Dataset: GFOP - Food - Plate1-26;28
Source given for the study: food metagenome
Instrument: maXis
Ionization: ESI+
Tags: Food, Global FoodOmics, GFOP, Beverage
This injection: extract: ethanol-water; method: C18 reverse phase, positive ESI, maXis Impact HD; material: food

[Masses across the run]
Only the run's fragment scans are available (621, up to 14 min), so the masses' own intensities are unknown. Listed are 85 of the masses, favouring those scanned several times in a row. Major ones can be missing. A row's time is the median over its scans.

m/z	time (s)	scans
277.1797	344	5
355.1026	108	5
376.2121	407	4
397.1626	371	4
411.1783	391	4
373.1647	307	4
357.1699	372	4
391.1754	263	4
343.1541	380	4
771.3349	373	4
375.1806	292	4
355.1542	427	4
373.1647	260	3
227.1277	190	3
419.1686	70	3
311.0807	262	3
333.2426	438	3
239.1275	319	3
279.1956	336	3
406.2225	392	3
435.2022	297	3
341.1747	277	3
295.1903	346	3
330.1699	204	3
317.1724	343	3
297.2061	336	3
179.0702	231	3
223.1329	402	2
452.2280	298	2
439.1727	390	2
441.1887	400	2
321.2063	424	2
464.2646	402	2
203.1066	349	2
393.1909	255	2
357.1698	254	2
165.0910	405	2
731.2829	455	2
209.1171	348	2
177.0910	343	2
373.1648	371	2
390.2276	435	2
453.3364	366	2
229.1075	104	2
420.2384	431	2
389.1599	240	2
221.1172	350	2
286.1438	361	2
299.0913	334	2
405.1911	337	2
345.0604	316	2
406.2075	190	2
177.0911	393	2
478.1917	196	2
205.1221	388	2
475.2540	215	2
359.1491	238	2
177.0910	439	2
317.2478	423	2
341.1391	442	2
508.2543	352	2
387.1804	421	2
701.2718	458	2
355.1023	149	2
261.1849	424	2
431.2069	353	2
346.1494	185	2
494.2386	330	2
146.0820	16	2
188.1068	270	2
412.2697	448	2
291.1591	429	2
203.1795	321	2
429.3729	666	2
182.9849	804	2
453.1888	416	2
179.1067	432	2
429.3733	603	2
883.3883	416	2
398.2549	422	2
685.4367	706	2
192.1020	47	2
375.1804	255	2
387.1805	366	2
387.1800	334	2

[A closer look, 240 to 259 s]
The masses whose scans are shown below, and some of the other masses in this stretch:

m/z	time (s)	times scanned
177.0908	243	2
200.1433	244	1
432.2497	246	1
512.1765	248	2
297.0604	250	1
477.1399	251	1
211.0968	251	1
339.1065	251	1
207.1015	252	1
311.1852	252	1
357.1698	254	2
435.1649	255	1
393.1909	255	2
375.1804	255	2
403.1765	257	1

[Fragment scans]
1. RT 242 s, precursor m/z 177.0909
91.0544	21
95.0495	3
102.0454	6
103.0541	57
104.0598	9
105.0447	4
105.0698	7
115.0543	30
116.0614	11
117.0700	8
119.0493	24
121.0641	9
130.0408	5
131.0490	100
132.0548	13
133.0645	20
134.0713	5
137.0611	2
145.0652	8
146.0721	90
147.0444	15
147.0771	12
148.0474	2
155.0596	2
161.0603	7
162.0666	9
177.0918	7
The ion is C11H13O2+.
Peak assignments: 177.0918 precursor; 161.0603 C10H9O2+; 147.0444 C9H7O2+; 146.0721 C10H10O+•; 145.0652 C10H9O+; 133.0645 C9H9O+; 131.0490 C9H7O+; 121.0641 C8H9O+; 119.0493 C8H7O+; 117.0700 C9H9+; 116.0614 C9H8+•; 115.0543 C9H7+; 105.0698 C8H9+; 103.0541 C8H7+; 91.0544 C7H7+

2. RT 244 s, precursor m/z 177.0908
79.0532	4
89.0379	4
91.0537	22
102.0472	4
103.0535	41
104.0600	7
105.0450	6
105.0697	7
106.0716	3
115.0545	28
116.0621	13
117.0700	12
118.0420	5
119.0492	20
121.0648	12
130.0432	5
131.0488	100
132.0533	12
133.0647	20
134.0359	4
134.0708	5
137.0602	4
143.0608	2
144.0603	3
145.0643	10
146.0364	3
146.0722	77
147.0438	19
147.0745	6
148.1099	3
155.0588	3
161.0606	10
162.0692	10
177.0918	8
The ion is C11H13O2+.
Peak assignments: 177.0918 precursor; 147.0438 C9H7O2+; 146.0722 C10H10O+•; 145.0643 C10H9O+; 133.0647 C9H9O+; 131.0488 C9H7O+; 121.0648 C8H9O+; 119.0492 C8H7O+; 117.0700 C9H9+; 116.0621 C9H8+•; 115.0545 C9H7+; 105.0697 C8H9+; 103.0535 C8H7+; 91.0537 C7H7+

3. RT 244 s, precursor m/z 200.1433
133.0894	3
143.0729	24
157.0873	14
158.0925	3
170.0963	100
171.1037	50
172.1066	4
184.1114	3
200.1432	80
Likely formula C14H17N ([M+H]+, ion C14H18N+). Likely class: Quinolines and derivatives.
Peak assignments: 200.1432 precursor; 171.1037 C12H13N+•; 170.0963 C12H12N+; 143.0729 C10H9N+•

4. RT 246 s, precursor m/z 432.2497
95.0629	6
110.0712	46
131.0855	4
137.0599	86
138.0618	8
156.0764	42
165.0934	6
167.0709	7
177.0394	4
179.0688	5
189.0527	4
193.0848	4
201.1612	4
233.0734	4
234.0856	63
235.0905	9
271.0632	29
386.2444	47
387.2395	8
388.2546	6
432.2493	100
Ion formula probably C23H34N3O5+.
Structure candidates for C23H33N3O5 [M+H]+, most likely first: COc1cc(CCCCCCCCCC(=O)NC(Cc2cnc[nH]2)C(=O)O)ccc1O (in silico): 0.06; O=C(CCCCCCCCCCc1ccc(O)c(O)c1)NC(Cc1cnc[nH]1)C(=O)O (in silico): 0.03; CCCCCC(CC(=O)CCc1ccc(O)c(OC)c1)n1cnc(CC(N)C(=O)O)c1 (in silico): 0.03; other: 0.88
Peak assignments: 432.2493 precursor; 386.2444 C22H32N3O3+; 167.0709 C9H11O3+; 156.0764 C6H10N3O2+; 131.0855 C10H11+; 110.0712 C5H8N3+

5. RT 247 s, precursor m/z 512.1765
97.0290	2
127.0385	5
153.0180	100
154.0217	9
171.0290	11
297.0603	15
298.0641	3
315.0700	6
Likely formula C23H26O12 ([M+NH4]+, ion C23H30NO12+).
Structure candidates for C23H26O12 [M+NH4]+, most likely first: pimentol, C=CCc1cc(OC)c(O)c(OC2OC(COC(=O)c3cc(O)c(O)c(O)c3)C(O)C(O)C2O)c1: 0.12; COC(=O)CCc1ccc(OC2OC(COC(=O)c3cc(O)c(O)c(O)c3)C(O)C(O)C2O)cc1: 0.05; other: 0.83
Peak assignments: 315.0700 C13H15O9+; 297.0603 C13H13O8+; 171.0290 C7H7O5+; 153.0180 C7H5O4+; 127.0385 C6H7O3+

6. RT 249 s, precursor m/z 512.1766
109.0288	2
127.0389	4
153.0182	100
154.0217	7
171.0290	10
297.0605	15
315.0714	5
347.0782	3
Likely formula C23H26O12 ([M+NH4]+, ion C23H30NO12+). Likely class: Organooxygen compounds.
Structure candidates for C23H26O12 [M+NH4]+, most likely first: pimentol, C=CCc1cc(OC)c(O)c(OC2OC(COC(=O)c3cc(O)c(O)c(O)c3)C(O)C(O)C2O)c1: 0.12; COC(=O)CCc1ccc(OC2OC(COC(=O)c3cc(O)c(O)c(O)c3)C(O)C(O)C2O)cc1: 0.05; other: 0.83
Peak assignments: 315.0714 C13H15O9+; 297.0605 C13H13O8+; 171.0290 C7H7O5+; 153.0182 C7H5O4+; 127.0389 C6H7O3+

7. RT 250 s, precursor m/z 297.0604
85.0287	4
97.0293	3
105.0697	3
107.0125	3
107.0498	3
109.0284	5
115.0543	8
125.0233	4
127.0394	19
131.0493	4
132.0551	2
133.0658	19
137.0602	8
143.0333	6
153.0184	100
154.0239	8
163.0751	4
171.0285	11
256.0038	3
Ion formula probably C13H13O8+.
Peak assignments: 171.0285 C7H7O5+; 153.0184 C7H5O4+; 143.0333 C6H7O4+; 127.0394 C6H7O3+; 125.0233 C6H5O3+; 115.0543 C9H7+; 109.0284 C6H5O2+; 85.0287 C4H5O2+

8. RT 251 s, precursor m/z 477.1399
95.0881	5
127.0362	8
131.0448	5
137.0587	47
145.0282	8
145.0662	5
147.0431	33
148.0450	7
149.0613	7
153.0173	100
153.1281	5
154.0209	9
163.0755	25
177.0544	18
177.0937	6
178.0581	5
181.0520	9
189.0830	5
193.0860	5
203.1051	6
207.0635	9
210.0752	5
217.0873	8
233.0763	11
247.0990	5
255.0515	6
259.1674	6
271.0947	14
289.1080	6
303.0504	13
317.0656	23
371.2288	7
Ion formula probably C23H25O11+.
Peak assignments: 317.0656 C16H13O7+; 303.0504 C15H11O7+; 193.0860 C11H13O3+; 177.0544 C10H9O3+; 163.0755 C10H11O2+; 153.1281 C10H17O+; 153.0173 C7H5O4+; 147.0431 C9H7O2+; 145.0282 C9H5O2+

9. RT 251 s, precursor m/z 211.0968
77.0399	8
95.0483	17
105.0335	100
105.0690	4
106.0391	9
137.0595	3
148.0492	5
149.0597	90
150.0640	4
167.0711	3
Likely 2-(2-Hydroxyethoxy)ethyl benzoate, O=C(OCCOCCO)c1ccccc1 (C11H14O4, [M+H]+). Likely class: Benzene and substituted derivatives.
Structure candidates for C11H14O4 [M+H]+, most likely first: 2-(2-Hydroxyethoxy)ethyl benzoate, O=C(OCCOCCO)c1ccccc1: 0.75; other: 0.25
Peak assignments: 149.0597 C9H9O2+; 105.0690 C8H9+; 105.0335 C7H5O+ benzoyl; 95.0483 C6H7O+

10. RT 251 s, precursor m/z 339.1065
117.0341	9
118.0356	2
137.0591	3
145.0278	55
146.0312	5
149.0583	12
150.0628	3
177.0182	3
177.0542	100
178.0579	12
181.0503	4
The ion is C16H19O8+. Likely class: Cinnamic acids and derivatives.
Peak assignments: 177.0542 C10H9O3+; 145.0278 C9H5O2+; 117.0341 C8H5O+

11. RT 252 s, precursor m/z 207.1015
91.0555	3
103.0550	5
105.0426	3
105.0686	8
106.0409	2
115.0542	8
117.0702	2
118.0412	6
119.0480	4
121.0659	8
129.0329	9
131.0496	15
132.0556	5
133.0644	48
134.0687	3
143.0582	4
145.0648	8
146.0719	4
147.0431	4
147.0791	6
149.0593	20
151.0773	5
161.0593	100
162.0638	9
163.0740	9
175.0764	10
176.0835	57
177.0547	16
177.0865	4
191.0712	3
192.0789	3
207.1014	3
Level 3: related to the [M+H-H2O]+ ion of 3,4,5-Trimethoxycinnamic acid, COc1cc(C=CC(=O)O)cc(OC)c1OC, with +H2 -O (-13.9793 Da). Ion formula C12H15O3+. Treat the relationship as a lead only.
Peak assignments: 207.1014 precursor; 177.0547 C10H9O3+; 176.0835 C11H12O2+•; 161.0593 C10H9O2+; 149.0593 C9H9O2+; 147.0431 C9H7O2+; 145.0648 C10H9O+; 133.0644 C9H9O+; 131.0496 C9H7O+; 129.0329 C9H5O+; 117.0702 C9H9+; 115.0542 C9H7+; 103.0550 C8H7+

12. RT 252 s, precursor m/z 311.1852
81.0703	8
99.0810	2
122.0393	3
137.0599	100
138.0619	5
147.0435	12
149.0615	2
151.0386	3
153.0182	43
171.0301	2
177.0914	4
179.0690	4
Likely formula C17H26O5 ([M+H]+, ion C17H27O5+).
Structure candidates for C17H26O5 [M+H]+, most likely first: 5,9-dihydroxy-1-(4-hydroxy-3-methoxyphenyl)decan-3-one, COc1cc(CCC(=O)CC(O)CCCC(C)O)ccc1O: 0.13; 5,7-dihydroxy-1-(4-hydroxy-3-methoxyphenyl)decan-3-one, CCCC(O)CC(O)CC(=O)CCc1ccc(O)c(OC)c1: 0.07; other: 0.80
Peak assignments: 177.0914 C11H13O2+; 153.0182 C7H5O4+; 147.0435 C9H7O2+; 81.0703 C6H9+

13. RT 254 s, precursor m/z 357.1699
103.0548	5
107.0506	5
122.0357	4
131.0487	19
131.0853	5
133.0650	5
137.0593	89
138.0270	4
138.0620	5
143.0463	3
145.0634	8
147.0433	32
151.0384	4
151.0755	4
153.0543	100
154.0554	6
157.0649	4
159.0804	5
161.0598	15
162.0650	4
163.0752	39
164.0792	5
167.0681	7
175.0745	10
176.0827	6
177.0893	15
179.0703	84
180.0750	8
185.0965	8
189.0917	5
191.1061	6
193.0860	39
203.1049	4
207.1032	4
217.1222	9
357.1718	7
The ion is C21H25O5+.
Peak assignments: 357.1718 precursor; 217.1222 C14H17O2+; 193.0860 C11H13O3+; 191.1061 C12H15O2+; 189.0917 C12H13O2+; 185.0965 C13H13O+; 179.0703 C10H11O3+; 175.0745 C11H11O2+; 163.0752 C10H11O2+; 161.0598 C10H9O2+; 159.0804 C11H11O+; 153.0543 C8H9O3+; 151.0384 C8H7O3+; 147.0433 C9H7O2+; 133.0650 C9H9O+; 131.0853 C10H11+; 131.0487 C9H7O+; 103.0548 C8H7+

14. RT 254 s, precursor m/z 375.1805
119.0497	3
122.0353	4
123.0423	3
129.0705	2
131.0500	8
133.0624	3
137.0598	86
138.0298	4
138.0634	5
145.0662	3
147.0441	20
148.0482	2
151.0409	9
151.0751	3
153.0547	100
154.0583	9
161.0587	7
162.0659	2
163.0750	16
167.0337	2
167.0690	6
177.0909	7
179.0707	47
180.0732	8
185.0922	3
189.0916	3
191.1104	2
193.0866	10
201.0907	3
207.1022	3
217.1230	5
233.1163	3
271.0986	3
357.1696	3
[M+H]+ of C21H26O6; a weak lead is Hexahydrocurcumin, COc1cc(CCC(=O)CC(O)CCc2ccc(O)c(OC)c2)ccc1O or something close to it. Likely class: Diarylheptanoids.
Peak assignments: 217.1230 C14H17O2+; 193.0866 C11H13O3+; 179.0707 C10H11O3+; 177.0909 C11H13O2+; 163.0750 C10H11O2+; 161.0587 C10H9O2+; 153.0547 C8H9O3+; 147.0441 C9H7O2+; 131.0500 C9H7O+

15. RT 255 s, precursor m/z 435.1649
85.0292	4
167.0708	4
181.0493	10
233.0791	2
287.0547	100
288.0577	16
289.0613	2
[M+H]+ of C22H26O9; a weak lead is Ciwujiatone, COc1cc(C(=O)C2COC(c3cc(OC)c(O)c(OC)c3)C2CO)cc(OC)c1O or something close to it. Likely class: Furanoid lignans. A better scan would help confirm this.
Structure candidates for C22H26O9 [M+H]+, most likely first: Ciwujiatone, COc1cc(C(=O)C2COC(c3cc(OC)c(O)c(OC)c3)C2CO)cc(OC)c1O: 0.36; other: 0.64
Peak assignments: 287.0547 C15H11O6+; 181.0493 C9H9O4+; 167.0708 C9H11O3+

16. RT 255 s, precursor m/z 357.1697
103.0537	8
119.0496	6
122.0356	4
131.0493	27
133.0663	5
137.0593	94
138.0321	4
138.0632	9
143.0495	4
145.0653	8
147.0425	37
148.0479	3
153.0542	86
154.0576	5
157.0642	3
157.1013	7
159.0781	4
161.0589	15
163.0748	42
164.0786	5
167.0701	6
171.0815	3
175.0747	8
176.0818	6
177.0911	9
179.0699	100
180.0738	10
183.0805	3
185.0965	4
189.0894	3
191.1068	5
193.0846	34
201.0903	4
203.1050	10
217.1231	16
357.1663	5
Appears at about the same time as scan 14, and together they fit one molecule, C21H26O6, as [M+H]+ there and [M+H-H2O]+ here. So this ion is probably C21H25O5+.
Peak assignments: 357.1663 precursor; 217.1231 C14H17O2+; 201.0903 C13H13O2+; 191.1068 C12H15O2+; 185.0965 C13H13O+; 179.0699 C10H11O3+; 177.0911 C11H13O2+; 175.0747 C11H11O2+; 167.0701 C9H11O3+; 163.0748 C10H11O2+; 161.0589 C10H9O2+; 157.1013 C12H13+; 153.0542 C8H9O3+; 145.0653 C10H9O+; 131.0493 C9H7O+; 119.0496 C8H7O+; 103.0537 C8H7+

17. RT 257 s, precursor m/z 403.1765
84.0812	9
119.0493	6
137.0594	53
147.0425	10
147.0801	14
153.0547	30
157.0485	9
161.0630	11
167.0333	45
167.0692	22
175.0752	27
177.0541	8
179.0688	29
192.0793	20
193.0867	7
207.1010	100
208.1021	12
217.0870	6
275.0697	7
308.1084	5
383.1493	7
The ion is C22H27O7+.
Peak assignments: 207.1010 C12H15O3+; 193.0867 C11H13O3+; 177.0541 C10H9O3+; 175.0752 C11H11O2+; 167.0692 C9H11O3+; 167.0333 C8H7O4+; 157.0485 C7H9O4+; 153.0547 C8H9O3+; 147.0801 C10H11O+; 119.0493 C8H7O+

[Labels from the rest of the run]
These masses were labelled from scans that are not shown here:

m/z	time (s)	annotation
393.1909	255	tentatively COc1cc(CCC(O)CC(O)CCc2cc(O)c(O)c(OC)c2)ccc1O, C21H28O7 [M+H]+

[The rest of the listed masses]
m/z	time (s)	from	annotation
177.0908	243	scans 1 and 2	C11H13O2+
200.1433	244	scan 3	probably C14H17N [M+H]+
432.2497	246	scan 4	tentatively C23H34N3O5+
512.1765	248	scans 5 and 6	probably C23H26O12 [M+NH4]+
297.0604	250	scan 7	tentatively C13H13O8+
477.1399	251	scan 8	tentatively C23H25O11+
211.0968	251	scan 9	likely 2-(2-Hydroxyethoxy)ethyl benzoate, C11H14O4 [M+H]+, usually a lab contaminant
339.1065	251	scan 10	C16H19O8+
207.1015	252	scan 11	C12H15O3+
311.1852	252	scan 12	probably C17H26O5 [M+H]+
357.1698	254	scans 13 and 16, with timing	probably [M+H-H2O]+ of the molecule that gives 375.1804 (tentatively Hexahydrocurcumin or an isomer)
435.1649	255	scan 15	tentatively Ciwujiatone or an isomer, C22H26O9 [M+H]+
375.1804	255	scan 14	tentatively Hexahydrocurcumin or an isomer, C21H26O6 [M+H]+
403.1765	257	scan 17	C22H27O7+

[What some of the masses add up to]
- At 255 s, 2 masses probably come from one molecule, tentatively Hexahydrocurcumin or an isomer (C21H26O6): 375.1804 [M+H]+ and 357.1698 [M+H-H2O]+.